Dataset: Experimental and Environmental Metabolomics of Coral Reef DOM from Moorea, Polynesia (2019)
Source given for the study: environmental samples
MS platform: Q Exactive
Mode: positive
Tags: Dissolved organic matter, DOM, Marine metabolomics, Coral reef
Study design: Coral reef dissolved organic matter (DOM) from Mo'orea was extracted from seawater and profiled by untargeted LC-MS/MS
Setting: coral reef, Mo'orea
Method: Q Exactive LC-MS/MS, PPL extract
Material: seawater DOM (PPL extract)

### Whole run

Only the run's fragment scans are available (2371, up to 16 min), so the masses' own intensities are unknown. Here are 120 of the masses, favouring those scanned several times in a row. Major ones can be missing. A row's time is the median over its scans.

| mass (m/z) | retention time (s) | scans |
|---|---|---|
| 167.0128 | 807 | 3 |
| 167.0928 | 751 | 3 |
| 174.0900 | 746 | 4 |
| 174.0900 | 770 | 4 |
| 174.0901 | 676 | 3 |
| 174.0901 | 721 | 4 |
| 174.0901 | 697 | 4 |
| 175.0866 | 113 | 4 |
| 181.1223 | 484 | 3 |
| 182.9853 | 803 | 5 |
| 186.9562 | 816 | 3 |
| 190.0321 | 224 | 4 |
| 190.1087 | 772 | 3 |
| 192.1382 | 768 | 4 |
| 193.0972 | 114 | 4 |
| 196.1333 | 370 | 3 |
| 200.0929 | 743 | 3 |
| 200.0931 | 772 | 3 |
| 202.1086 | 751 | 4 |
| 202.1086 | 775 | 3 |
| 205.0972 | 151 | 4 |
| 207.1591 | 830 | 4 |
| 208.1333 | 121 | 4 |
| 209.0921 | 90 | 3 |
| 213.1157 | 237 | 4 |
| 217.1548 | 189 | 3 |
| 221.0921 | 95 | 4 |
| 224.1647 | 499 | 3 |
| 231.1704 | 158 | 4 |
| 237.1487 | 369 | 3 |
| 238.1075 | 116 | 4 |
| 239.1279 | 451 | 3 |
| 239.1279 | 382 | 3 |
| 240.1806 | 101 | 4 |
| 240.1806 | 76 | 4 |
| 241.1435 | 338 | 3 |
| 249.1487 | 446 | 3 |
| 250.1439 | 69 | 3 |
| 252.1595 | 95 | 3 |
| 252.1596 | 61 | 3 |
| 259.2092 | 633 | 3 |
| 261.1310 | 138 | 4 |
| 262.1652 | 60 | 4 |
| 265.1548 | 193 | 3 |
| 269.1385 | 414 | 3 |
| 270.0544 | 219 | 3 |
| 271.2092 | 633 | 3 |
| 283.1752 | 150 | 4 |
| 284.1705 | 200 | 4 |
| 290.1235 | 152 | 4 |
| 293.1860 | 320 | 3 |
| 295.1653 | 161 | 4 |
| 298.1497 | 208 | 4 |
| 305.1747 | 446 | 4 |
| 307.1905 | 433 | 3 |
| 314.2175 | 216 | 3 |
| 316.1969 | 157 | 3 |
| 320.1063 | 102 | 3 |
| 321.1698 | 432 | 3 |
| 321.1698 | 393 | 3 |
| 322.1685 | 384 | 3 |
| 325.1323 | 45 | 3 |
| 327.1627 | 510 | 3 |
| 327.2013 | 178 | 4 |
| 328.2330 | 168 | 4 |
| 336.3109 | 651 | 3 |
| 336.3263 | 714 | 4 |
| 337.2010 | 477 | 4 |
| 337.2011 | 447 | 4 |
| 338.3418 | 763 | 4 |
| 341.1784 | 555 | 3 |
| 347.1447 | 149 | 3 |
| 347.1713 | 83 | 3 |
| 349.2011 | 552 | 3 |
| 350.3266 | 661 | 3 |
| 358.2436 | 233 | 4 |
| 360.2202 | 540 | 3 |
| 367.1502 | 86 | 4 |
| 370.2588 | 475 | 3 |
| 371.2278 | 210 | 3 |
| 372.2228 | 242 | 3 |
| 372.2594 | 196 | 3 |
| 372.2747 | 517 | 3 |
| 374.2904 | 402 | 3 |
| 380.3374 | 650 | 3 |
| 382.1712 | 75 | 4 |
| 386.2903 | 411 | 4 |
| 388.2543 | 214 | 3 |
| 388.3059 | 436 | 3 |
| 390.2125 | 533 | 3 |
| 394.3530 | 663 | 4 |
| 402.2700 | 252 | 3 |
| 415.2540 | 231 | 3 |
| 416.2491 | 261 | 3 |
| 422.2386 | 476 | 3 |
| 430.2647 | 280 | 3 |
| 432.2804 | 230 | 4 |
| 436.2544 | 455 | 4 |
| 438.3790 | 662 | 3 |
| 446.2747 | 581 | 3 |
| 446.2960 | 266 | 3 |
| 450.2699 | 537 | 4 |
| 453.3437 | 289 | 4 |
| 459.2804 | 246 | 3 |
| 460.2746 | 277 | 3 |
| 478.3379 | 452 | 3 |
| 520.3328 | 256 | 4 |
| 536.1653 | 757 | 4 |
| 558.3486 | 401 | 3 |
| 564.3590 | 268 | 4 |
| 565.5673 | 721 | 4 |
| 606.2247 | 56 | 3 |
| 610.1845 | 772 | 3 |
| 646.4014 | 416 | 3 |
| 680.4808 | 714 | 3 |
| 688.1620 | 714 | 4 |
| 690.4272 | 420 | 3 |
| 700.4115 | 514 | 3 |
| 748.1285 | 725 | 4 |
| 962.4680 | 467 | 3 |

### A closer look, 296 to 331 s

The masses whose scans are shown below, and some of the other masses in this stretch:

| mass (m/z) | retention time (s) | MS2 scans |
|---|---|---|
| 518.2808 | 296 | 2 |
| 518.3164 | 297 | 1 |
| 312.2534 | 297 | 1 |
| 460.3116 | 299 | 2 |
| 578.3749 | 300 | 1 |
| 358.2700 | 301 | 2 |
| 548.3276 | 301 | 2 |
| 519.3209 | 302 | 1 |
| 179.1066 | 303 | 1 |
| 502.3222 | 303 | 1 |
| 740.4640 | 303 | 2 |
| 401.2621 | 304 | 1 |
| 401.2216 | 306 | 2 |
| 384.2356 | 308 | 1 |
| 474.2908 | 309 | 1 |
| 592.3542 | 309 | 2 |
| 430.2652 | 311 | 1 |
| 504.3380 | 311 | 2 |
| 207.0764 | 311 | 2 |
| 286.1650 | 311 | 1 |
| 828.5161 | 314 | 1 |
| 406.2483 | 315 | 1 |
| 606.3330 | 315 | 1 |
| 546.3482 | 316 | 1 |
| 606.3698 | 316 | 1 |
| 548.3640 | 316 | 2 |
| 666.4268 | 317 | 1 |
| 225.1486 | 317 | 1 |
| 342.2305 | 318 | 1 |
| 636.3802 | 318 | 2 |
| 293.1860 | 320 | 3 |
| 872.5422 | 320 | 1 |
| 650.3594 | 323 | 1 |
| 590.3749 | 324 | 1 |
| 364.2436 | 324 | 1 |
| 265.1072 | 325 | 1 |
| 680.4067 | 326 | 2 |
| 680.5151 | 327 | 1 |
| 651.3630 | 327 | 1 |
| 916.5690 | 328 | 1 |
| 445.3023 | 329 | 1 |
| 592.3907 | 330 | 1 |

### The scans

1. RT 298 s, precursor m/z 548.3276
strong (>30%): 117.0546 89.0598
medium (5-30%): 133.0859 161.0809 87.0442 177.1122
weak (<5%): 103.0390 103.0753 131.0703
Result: Likely COC(=O)COCCOCCOCCOCCOCCOCCOCCOCCOCCOCCO (C23H46O13, [M+NH4]+).
Assigned peaks: 87.0442 C4H7O2+; 89.0598 C4H9O2+; 117.0546 C5H9O3+; 133.0859 C6H13O3+; 161.0809 C7H13O4+; 177.1122 C8H17O4+
Candidates for C23H46O13 [M+NH4]+, with the chance of each: COC(=O)COCCOCCOCCOCCOCCOCCOCCOCCOCCOCCO, p=0.73; O=C(O)CCOCCOCCOCCOCCOCCOCCOCCOCCOCCOCCO, p=0.04; something else, p=0.23

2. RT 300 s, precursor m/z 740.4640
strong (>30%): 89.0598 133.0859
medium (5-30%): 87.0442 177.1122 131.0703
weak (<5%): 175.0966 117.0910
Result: Likely HO-PEG16-OH, OCCOCCOCCOCCOCCOCCOCCOCCOCCOCCOCCOCCOCCOCCOCCOCCO (C32H66O17, [M+NH4]+).
Assigned peaks: 87.0442 C4H7O2+; 89.0598 C4H9O2+; 131.0703 C6H11O3+; 133.0859 C6H13O3+; 177.1122 C8H17O4+
Candidates for C32H66O17 [M+NH4]+, with the chance of each: HO-PEG16-OH, OCCOCCOCCOCCOCCOCCOCCOCCOCCOCCOCCOCCOCCOCCOCCOCCO, p=0.84; something else, p=0.16

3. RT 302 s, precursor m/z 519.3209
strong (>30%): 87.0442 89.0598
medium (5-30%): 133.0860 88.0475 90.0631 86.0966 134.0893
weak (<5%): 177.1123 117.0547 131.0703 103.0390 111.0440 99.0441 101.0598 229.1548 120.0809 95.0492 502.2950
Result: C22H48NO12+; most likely C22H44O12 as [M+NH4]+. No structure assigned. What was isolated is the M+1 isotope of that ion.

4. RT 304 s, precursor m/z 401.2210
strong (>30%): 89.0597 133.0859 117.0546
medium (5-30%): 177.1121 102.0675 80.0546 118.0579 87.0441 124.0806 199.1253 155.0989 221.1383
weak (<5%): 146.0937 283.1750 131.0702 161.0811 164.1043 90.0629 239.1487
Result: Low-mass fragments fit 133.0859 C6H13O3+, 117.0546 C5H9O3+, 89.0597 C4H9O2+, 87.0441 C4H7O2+. Often a marker: 133.0859 (polyethylene glycol unit), 89.0597 (polyethylene glycol unit); isomers are possible. Formula: undetermined. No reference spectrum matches.

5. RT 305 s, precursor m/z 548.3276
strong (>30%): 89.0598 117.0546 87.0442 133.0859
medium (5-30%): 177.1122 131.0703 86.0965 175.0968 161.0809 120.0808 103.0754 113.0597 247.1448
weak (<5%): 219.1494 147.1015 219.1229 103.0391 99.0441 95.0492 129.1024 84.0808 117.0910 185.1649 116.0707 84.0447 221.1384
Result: C23H50NO13+; most likely C23H46O13 as [M+NH4]+. No structure assigned.
Assigned peaks: 87.0442 C4H7O2+; 89.0598 C4H9O2+; 103.0754 C5H11O2+; 113.0597 C6H9O2+; 117.0546 C5H9O3+; 131.0703 C6H11O3+; 133.0859 C6H13O3+; 161.0809 C7H13O4+; 175.0968 C8H15O4+; 177.1122 C8H17O4+
Candidates for C23H46O13 [M+NH4]+, with the chance of each: COC(=O)COCCOCCOCCOCCOCCOCCOCCOCCOCCOCCO, p=0.27; O=C(O)CCOCCOCCOCCOCCOCCOCCOCCOCCOCCOCCO, p=0.20; something else, p=0.53

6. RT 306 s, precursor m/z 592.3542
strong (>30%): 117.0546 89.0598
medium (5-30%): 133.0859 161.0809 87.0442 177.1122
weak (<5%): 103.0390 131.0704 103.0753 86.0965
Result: Likely COC(=O)COCCOCCOCCOCCOCCOCCOCCOCCOCCOCCOCCO (C25H50O14, [M+NH4]+).
Assigned peaks: 87.0442 C4H7O2+; 89.0598 C4H9O2+; 117.0546 C5H9O3+; 133.0859 C6H13O3+; 161.0809 C7H13O4+; 177.1122 C8H17O4+
Candidates for C25H50O14 [M+NH4]+, with the chance of each: COC(=O)COCCOCCOCCOCCOCCOCCOCCOCCOCCOCCOCCO, p=0.74; something else, p=0.26

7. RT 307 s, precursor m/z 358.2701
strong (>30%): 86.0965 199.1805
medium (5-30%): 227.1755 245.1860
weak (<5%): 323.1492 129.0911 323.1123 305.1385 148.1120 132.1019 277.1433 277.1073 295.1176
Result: C18H36N3O4+; most likely C18H35N3O4 as [M+H]+. No structure assigned.
Assigned peaks: 86.0965 C5H12N+; 199.1805 C11H23N2O+; 227.1755 C12H23N2O2+; 245.1860 C12H25N2O3+
Candidates for C18H35N3O4 [M+H]+, with the chance of each: Leu-leu-leu, CC(C)CC(N)C(=O)NC(CC(C)C)C(=O)NC(CC(C)C)C(=O)O, p=0.15; Ile-Ile-Ile, CCC(C)C(N)C(=O)NC(C(=O)NC(C(=O)O)C(C)CC)C(C)CC, p=0.04; something else, p=0.81

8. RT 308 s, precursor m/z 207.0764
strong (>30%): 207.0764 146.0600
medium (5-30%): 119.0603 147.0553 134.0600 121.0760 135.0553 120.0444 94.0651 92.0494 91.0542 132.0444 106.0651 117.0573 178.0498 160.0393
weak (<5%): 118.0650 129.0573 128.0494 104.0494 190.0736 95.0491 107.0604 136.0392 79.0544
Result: C10H11N2O3+; most likely C10H10N2O3 as [M+H]+. No structure assigned.
Assigned peaks: 91.0542 C7H7+; 92.0494 C6H6N+; 94.0651 C6H8N+; 106.0651 C7H8N+; 118.0650 C8H8N+; 119.0603 C7H7N2+; 120.0444 C7H6NO+; 121.0760 C7H9N2+; 132.0444 C8H6NO+; 134.0600 C8H8NO+; 135.0553 C7H7N2O+; 146.0600 C9H8NO+; 147.0553 C8H7N2O+; 160.0393 C9H6NO2+; 178.0498 C9H8NO3+; 207.0764 precursor

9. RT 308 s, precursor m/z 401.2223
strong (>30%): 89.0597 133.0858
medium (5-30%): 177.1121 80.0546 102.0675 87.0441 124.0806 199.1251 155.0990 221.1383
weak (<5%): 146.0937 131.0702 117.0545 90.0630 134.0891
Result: Low-mass fragments fit 133.0858 C6H13O3+, 89.0597 C4H9O2+, 87.0441 C4H7O2+. Often a marker: 133.0858 (polyethylene glycol unit), 89.0597 (polyethylene glycol unit); isomers are possible. Formula: undetermined. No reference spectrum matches.

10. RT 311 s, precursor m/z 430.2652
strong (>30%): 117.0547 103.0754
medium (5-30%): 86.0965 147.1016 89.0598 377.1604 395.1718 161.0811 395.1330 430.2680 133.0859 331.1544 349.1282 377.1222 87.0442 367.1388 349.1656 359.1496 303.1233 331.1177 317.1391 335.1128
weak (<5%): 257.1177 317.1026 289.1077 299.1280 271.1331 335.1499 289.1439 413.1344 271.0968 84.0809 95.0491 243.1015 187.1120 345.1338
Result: Tentatively COCCOCCOCCOCCOCCOCCOCCOCC(=O)OC or a related isomer (C18H36O10, [M+NH4]+).
Assigned peaks: 87.0442 C4H7O2+; 89.0598 C4H9O2+; 103.0754 C5H11O2+; 117.0547 C5H9O3+; 133.0859 C6H13O3+; 147.1016 C7H15O3+; 161.0811 C7H13O4+; 430.2680 precursor
Candidates for C18H36O10 [M+NH4]+, with the chance of each: COCCOCCOCCOCCOCCOCCOCCOCC(=O)OC, p=0.34; COCCOCCOCCOCCOCCOCCOCCOCCC(=O)O, p=0.07; something else, p=0.59

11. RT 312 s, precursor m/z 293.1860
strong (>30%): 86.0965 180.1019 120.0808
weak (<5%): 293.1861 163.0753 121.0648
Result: [M+H]+ of C16H24N2O3; probably COC(=O)C(Cc1ccccc1)NC(=O)C(N)CC(C)C or a near isomer.
Assigned peaks: 86.0965 C5H12N+; 120.0808 C8H10N+; 180.1019 C10H14NO2+; 293.1861 precursor

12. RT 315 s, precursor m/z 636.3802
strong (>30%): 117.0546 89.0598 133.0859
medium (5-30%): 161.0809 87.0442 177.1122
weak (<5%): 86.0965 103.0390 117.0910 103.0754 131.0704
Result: Likely COC(=O)COCCOCCOCCOCCOCCOCCOCCOCCOCCOCCOCCOCCO (C27H54O15, [M+NH4]+).
Assigned peaks: 87.0442 C4H7O2+; 89.0598 C4H9O2+; 117.0546 C5H9O3+; 133.0859 C6H13O3+; 161.0809 C7H13O4+; 177.1122 C8H17O4+
Candidates for C27H54O15 [M+NH4]+, with the chance of each: COC(=O)COCCOCCOCCOCCOCCOCCOCCOCCOCCOCCOCCOCCO, p=0.73; O=C(O)CCOCCOCCOCCOCCOCCOCCOCCOCCOCCOCCOCCOCCO, p=0.06; something else, p=0.21

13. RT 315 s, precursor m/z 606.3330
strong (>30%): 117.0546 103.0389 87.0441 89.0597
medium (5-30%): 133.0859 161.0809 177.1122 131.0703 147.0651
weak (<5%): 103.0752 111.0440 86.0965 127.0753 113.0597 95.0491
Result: C25H52NO15+; most likely C25H48O15 as [M+NH4]+. No structure assigned.
Assigned peaks: 87.0441 C4H7O2+; 89.0597 C4H9O2+; 103.0389 C4H7O3+; 103.0752 C5H11O2+; 117.0546 C5H9O3+; 131.0703 C6H11O3+; 133.0859 C6H13O3+; 147.0651 C6H11O4+; 161.0809 C7H13O4+; 177.1122 C8H17O4+

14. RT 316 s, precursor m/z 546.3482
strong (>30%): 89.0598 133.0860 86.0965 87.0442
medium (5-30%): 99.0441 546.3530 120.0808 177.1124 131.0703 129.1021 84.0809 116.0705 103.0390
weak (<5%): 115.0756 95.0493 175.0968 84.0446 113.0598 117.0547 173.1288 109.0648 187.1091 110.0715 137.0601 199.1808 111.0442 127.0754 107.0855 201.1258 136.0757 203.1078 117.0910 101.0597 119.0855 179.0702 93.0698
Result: The ion is C24H52NO12+.
Assigned peaks: 87.0442 C4H7O2+; 89.0598 C4H9O2+; 95.0493 C6H7O+; 99.0441 C5H7O2+; 103.0390 C4H7O3+; 115.0756 C6H11O2+; 131.0703 C6H11O3+; 133.0860 C6H13O3+; 175.0968 C8H15O4+; 177.1124 C8H17O4+; 546.3530 precursor

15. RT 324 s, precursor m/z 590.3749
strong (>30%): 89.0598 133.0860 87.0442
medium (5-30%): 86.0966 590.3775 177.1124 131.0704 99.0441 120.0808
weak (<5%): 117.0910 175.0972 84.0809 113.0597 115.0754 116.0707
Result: C26H56NO13+; most likely C26H52O13 as [M+NH4]+. No structure assigned.
Assigned peaks: 87.0442 C4H7O2+; 89.0598 C4H9O2+; 99.0441 C5H7O2+; 131.0704 C6H11O3+; 133.0860 C6H13O3+; 177.1124 C8H17O4+; 590.3775 precursor
Candidates for C26H52O13 [M+NH4]+, with the chance of each: C=COCCOCCOCCOCCOCCOCCOCCOCCOCCOCCOCCOCCO, p=0.25; C=CCOCC(O)COCCOCCOCCOCCOCCOCCOCCOCCOCCOCCO, p=0.04; something else, p=0.71

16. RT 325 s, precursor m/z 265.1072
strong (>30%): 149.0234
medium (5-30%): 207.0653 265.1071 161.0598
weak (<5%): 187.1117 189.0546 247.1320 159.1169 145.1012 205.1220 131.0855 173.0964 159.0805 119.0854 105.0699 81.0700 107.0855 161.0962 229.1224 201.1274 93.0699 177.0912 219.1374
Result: The ion is C14H17O5+.
Assigned peaks: 149.0234 C8H5O3+; 161.0598 C10H9O2+; 187.1117 C13H15O+; 207.0653 C11H11O4+; 265.1071 precursor

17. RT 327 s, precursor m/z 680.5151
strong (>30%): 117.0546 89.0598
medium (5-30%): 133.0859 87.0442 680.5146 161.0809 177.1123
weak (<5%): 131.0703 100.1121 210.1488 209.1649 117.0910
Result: Ion formula probably C36H67N6O6+. What was isolated is the M+1 isotope of that ion.

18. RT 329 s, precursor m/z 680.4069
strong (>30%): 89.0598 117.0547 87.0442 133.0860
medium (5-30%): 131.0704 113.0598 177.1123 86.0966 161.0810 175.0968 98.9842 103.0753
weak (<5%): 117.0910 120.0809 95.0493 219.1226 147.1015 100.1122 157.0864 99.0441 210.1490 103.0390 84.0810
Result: C29H62NO16+; most likely C29H58O16 as [M+NH4]+. No structure assigned.
Assigned peaks: 87.0442 C4H7O2+; 89.0598 C4H9O2+; 103.0753 C5H11O2+; 113.0598 C6H9O2+; 117.0547 C5H9O3+; 117.0910 C6H13O2+; 131.0704 C6H11O3+; 133.0860 C6H13O3+; 161.0810 C7H13O4+; 175.0968 C8H15O4+; 177.1123 C8H17O4+
Candidates for C29H58O16 [M+NH4]+, with the chance of each: O=C(O)CCOCCOCCOCCOCCOCCOCCOCCOCCOCCOCCOCCOCCOCCO, p=0.21; COC(=O)COCCOCCOCCOCCOCCOCCOCCOCCOCCOCCOCCOCCOCCO, p=0.11; O=COCCOCCOCCOCCOCCOCCOCCOCCOCCOCCOCCOCCOCCOCCO (in silico), p=0.04; something else, p=0.64

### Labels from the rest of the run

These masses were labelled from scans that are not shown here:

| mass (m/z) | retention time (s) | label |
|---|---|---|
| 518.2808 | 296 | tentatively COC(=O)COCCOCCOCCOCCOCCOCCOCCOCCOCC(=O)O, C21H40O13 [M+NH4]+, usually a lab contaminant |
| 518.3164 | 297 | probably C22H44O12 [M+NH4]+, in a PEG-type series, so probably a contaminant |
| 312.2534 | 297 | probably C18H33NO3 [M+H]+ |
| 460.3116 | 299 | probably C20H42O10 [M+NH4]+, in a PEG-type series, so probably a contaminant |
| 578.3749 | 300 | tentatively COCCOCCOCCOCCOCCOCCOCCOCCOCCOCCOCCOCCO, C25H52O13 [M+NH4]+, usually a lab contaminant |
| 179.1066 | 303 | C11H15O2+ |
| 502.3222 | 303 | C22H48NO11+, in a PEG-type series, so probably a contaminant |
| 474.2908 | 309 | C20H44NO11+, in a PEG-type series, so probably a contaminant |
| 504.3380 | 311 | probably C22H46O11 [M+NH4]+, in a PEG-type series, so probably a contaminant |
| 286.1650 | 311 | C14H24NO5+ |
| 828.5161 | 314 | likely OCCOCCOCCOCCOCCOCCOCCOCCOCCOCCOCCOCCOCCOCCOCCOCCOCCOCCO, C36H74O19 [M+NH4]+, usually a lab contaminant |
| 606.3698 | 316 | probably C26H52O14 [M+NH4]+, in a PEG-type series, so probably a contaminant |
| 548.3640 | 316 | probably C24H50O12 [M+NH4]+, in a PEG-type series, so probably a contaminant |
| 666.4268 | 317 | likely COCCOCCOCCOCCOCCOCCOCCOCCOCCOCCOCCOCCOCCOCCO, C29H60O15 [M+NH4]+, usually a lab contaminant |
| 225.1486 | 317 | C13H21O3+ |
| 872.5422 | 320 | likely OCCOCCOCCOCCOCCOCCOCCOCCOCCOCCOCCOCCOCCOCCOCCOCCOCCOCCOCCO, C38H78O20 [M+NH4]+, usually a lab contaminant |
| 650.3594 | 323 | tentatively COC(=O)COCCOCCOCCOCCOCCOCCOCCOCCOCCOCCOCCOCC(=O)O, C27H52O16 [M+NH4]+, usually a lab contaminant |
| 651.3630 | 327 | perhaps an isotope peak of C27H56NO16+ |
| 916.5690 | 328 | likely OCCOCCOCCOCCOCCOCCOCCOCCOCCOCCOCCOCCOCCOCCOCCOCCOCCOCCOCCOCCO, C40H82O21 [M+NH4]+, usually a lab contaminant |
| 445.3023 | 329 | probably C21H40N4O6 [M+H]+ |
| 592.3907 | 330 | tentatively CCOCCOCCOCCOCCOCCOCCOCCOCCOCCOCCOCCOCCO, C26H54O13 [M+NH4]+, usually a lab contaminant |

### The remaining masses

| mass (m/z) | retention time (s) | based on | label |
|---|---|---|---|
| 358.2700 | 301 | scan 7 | probably C18H35N3O4 [M+H]+ |
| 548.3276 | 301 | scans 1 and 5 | likely COC(=O)COCCOCCOCCOCCOCCOCCOCCOCCOCCOCCO, C23H46O13 [M+NH4]+, usually a lab contaminant |
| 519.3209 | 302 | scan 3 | perhaps an isotope peak of C22H48NO12+ |
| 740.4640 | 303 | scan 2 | likely HO-PEG16-OH, C32H66O17 [M+NH4]+, usually a lab contaminant |
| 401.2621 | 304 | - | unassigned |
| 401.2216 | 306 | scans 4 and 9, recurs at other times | unassigned (perhaps background, or a peak's tail) |
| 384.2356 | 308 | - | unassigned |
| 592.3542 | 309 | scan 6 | likely COC(=O)COCCOCCOCCOCCOCCOCCOCCOCCOCCOCCOCCO, C25H50O14 [M+NH4]+, usually a lab contaminant |
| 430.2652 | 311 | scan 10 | tentatively COCCOCCOCCOCCOCCOCCOCCOCC(=O)OC or an isomer, C18H36O10 [M+NH4]+, usually a lab contaminant |
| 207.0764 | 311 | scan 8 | probably C10H10N2O3 [M+H]+ |
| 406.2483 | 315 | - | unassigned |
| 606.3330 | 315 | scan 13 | probably C25H48O15 [M+NH4]+ |
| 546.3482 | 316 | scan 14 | C24H52NO12+, in a PEG-type series, so probably a contaminant |
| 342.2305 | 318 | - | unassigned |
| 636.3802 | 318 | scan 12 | likely COC(=O)COCCOCCOCCOCCOCCOCCOCCOCCOCCOCCOCCOCCO, C27H54O15 [M+NH4]+, usually a lab contaminant |
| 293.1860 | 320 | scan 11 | likely COC(=O)C(Cc1ccccc1)NC(=O)C(N)CC(C)C or an isomer, C16H24N2O3 [M+H]+ |
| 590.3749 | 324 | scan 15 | probably C26H52O13 [M+NH4]+, in a PEG-type series, so probably a contaminant |
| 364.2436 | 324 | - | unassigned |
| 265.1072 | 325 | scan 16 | C14H17O5+ |
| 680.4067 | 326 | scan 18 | probably C29H58O16 [M+NH4]+, in a PEG-type series, so probably a contaminant |
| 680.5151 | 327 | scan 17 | perhaps an isotope peak of C36H67N6O6+ |